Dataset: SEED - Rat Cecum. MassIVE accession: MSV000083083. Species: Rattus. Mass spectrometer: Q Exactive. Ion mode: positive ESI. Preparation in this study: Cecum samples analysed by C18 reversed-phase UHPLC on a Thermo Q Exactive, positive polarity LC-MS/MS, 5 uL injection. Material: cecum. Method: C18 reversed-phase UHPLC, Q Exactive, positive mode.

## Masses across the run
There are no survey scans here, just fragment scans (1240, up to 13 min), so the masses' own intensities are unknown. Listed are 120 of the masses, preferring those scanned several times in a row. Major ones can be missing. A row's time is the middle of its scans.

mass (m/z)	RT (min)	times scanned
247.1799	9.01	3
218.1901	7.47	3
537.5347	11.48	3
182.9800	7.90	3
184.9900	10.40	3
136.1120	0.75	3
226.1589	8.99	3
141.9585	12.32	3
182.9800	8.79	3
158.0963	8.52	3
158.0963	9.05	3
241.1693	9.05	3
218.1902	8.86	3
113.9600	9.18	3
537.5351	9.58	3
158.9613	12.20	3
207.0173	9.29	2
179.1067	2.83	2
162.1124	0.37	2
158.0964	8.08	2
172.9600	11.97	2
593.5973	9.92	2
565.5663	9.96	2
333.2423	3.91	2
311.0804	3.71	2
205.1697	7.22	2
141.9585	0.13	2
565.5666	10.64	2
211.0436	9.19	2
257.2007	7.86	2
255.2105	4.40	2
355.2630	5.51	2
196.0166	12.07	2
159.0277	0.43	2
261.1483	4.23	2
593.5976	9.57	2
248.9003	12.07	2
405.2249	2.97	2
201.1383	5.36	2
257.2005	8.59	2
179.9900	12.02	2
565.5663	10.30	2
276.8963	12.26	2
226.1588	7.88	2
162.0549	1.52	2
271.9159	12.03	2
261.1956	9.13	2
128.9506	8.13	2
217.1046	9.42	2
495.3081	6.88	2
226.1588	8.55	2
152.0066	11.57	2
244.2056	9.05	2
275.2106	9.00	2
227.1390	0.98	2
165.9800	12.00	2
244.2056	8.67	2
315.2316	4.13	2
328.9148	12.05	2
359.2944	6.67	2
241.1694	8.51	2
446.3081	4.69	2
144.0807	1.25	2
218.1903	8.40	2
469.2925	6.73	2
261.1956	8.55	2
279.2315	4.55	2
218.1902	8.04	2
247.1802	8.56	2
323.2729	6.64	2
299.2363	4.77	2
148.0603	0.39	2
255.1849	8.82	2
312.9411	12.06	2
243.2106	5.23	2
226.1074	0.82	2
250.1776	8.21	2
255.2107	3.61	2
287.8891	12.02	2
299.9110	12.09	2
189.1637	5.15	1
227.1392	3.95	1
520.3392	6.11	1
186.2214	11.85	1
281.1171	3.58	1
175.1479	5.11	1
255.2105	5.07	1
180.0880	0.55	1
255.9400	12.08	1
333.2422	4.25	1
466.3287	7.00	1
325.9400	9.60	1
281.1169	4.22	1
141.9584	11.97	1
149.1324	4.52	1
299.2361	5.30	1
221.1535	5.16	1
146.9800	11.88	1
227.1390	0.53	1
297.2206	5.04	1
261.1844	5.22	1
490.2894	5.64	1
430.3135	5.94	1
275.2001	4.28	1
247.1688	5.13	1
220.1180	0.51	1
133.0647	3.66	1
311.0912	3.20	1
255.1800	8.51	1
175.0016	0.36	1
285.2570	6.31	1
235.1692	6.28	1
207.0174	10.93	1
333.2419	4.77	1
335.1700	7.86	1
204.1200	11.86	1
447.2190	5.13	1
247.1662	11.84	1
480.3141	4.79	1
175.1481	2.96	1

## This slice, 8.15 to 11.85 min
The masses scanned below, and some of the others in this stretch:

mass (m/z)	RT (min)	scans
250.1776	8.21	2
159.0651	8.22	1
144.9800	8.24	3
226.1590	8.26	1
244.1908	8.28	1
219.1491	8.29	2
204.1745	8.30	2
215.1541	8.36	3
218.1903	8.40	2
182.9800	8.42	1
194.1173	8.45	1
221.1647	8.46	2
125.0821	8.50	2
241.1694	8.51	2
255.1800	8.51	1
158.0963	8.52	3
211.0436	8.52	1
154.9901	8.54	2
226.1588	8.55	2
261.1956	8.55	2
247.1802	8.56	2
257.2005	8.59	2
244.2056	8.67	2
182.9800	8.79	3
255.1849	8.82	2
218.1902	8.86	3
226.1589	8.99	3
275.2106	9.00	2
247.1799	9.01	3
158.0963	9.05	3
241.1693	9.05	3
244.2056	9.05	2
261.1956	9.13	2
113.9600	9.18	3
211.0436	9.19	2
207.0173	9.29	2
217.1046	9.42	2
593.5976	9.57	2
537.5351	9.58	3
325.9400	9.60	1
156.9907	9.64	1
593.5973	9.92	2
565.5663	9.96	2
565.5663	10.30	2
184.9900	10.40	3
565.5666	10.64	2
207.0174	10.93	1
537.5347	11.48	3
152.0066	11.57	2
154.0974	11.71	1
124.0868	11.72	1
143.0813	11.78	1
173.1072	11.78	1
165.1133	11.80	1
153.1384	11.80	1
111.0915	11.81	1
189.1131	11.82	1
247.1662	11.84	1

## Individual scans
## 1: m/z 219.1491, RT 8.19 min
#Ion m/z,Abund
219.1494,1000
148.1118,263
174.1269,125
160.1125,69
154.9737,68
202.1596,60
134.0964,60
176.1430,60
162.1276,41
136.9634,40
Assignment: C13H19N2O+; most likely C13H18N2O as [M+H]+. No structure assigned.

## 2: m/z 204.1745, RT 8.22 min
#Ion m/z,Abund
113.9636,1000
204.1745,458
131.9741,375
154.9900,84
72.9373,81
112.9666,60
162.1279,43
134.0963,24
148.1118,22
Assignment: Composition C14H22N+; not identified further. This ion alone may not settle the call. Some main peaks are unassigned, so the spectrum may be mixed.

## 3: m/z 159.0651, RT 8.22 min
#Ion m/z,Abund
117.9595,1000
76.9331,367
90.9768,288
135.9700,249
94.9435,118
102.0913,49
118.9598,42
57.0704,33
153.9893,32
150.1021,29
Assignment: Likely inorganic or metal-containing ion.

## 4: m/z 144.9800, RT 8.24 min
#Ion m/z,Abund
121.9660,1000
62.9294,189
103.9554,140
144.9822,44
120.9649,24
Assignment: Likely inorganic or metal-containing ion. A better scan would help confirm this.

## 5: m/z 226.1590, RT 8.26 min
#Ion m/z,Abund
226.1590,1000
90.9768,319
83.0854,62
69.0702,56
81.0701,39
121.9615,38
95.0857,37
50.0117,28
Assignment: Fragments with one fitting formula: 95.0857 C7H11+, 81.0701 C6H9+, 69.0702 C5H9+.

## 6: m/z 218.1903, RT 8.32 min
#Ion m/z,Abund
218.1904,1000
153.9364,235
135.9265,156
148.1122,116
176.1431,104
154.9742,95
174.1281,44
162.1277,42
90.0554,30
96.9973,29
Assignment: Peaks explained: 176.1431 C12H18N+, 148.1122 C10H14N+. Tentative composition C15H24N+.

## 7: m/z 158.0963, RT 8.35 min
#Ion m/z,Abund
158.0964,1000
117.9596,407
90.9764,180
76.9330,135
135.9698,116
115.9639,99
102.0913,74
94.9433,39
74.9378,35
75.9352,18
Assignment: Likely inorganic or metal-containing ion.

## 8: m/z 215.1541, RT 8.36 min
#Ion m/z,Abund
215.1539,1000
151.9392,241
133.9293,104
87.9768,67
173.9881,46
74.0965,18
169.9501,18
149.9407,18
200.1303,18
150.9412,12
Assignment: Likely inorganic or metal-containing ion.

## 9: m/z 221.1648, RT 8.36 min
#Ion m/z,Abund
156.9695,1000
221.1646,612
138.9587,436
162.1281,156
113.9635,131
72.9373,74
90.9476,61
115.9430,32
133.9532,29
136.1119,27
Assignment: Likely inorganic or metal-containing ion.

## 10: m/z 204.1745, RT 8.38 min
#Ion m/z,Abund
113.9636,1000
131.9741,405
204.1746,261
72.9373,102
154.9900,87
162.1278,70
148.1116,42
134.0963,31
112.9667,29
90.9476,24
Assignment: Composition C14H22N+; not identified further. This ion alone may not settle the call. Some main peaks are unassigned, so the spectrum may be mixed.

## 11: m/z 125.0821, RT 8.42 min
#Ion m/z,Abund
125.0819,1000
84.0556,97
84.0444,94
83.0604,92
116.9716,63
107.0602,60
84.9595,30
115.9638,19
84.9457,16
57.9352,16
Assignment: Fragments: 84.0556 C3H6N3+, 83.0604 C4H7N2+. Tentative composition C5H9N4+.

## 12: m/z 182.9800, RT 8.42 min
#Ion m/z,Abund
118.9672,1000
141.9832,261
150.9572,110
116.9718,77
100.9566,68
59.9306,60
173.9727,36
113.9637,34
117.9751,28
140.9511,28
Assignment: Likely inorganic or metal-containing ion.

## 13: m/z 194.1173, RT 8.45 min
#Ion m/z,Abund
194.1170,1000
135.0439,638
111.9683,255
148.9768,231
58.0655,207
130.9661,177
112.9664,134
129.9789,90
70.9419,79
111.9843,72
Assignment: Fragments: 135.0439 C8H7O2+, 58.0655 C3H8N+. C11H16NO2+; most likely C11H16NO2 as [M]+. No structure assigned.

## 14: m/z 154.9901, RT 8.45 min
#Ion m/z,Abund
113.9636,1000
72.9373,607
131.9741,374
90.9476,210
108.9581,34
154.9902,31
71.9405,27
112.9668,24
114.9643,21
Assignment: Likely inorganic or metal-containing ion.

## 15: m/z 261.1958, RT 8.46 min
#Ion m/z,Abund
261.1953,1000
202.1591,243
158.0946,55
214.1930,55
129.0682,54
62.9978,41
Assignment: C16H25N2O+; most likely C16H24N2O as [M+H]+. No structure assigned.

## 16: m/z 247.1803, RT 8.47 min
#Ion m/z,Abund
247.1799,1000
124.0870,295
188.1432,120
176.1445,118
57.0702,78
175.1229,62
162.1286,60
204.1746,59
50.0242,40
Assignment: Tentative composition C15H23N2O+. A better scan would help confirm this.

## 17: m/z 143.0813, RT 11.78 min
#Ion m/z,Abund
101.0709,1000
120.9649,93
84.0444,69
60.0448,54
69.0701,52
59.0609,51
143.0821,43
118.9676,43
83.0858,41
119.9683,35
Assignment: C6H11N2O2+; most likely C6H10N2O2 as [M+H]+. No structure assigned.
Ranked candidates for C6H10N2O2 [M+H]+:
  N-[(Z)-2-acetamidoethenyl]acetamide, CC(=O)NC=CNC(C)=O 0.22
  CC(=O)N=C(C)NC(C)=O (in silico) 0.09
  something else 0.69

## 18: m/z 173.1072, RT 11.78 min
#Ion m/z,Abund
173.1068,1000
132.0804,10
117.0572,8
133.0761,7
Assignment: Composition C11H13N2+; not identified further.

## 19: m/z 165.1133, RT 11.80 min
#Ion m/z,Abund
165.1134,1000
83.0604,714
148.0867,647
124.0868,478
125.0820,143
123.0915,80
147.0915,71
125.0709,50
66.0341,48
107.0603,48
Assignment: Assigned product ions: 148.0867 C8H10N3+, 125.0820 C5H9N4+, 124.0868 C6H10N3+, 83.0604 C4H7N2+. Composition C8H13N4+; not identified further.

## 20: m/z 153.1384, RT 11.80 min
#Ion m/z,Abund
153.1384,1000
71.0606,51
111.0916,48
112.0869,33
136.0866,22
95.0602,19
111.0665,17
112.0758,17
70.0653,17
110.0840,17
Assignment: Assigned product ions: 111.0916 C6H11N2+, 95.0602 C5H7N2+, 71.0606 C3H7N2+, 70.0653 C4H8N+. Composition C9H17N2+; not identified further.

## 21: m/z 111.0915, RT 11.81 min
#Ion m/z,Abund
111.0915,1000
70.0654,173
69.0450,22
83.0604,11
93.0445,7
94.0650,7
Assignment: Composition C6H11N2+; not identified further.

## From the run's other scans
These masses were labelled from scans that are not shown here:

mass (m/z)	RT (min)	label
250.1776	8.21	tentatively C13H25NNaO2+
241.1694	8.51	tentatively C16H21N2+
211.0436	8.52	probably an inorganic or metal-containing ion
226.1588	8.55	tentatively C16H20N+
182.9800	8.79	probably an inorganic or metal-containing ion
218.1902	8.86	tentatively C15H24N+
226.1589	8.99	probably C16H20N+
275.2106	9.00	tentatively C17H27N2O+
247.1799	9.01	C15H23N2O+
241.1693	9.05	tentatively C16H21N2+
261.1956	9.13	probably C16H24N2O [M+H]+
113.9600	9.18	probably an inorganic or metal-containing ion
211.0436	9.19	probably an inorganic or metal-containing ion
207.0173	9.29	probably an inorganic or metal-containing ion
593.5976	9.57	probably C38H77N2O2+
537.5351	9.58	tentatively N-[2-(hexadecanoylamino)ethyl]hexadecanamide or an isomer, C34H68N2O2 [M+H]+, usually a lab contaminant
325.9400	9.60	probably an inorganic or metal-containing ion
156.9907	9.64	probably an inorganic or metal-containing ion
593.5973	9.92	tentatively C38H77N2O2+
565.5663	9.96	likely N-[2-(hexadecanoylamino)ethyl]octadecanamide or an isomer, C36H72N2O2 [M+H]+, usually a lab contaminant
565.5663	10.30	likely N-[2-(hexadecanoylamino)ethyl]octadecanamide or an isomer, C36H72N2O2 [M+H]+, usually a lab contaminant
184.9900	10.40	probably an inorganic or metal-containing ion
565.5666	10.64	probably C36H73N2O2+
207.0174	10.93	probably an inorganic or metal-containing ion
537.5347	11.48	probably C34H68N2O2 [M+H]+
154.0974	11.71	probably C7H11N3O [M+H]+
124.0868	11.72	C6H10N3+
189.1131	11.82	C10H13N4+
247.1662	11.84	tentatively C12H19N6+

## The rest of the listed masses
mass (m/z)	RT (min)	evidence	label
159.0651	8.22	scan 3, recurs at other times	probably an inorganic or metal-containing ion (perhaps background, or a peak's tail)
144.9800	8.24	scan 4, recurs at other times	probably an inorganic or metal-containing ion (perhaps background, or a peak's tail)
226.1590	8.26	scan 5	unassigned
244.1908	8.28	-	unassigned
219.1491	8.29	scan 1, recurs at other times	probably C13H18N2O [M+H]+ (perhaps background, or a peak's tail)
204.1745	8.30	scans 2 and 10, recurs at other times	probably C14H22N+ (the spectrum may be mixed) (perhaps background, or a peak's tail)
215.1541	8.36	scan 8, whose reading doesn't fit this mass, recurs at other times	unassigned (perhaps background, or a peak's tail)
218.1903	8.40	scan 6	tentatively C15H24N+
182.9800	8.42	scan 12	probably an inorganic or metal-containing ion
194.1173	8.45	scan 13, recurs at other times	probably C11H16NO2 [M]+ (perhaps background, or a peak's tail)
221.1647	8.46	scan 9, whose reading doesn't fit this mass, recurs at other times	unassigned (perhaps background, or a peak's tail)
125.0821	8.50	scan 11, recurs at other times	tentatively C5H9N4+ (perhaps background, or a peak's tail)
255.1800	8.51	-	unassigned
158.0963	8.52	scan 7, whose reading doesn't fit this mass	unassigned
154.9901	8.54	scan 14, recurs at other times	probably an inorganic or metal-containing ion (perhaps background, or a peak's tail)
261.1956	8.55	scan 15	probably C16H24N2O [M+H]+
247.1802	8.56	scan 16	tentatively C15H23N2O+
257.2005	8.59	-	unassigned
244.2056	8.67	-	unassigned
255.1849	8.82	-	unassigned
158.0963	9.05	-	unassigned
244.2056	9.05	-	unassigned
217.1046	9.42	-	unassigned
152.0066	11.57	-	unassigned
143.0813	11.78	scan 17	probably C6H10N2O2 [M+H]+
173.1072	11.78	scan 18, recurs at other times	C11H13N2+ (perhaps background, or a peak's tail)
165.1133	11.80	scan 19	C8H13N4+
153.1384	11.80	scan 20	C9H17N2+
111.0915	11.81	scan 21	C6H11N2+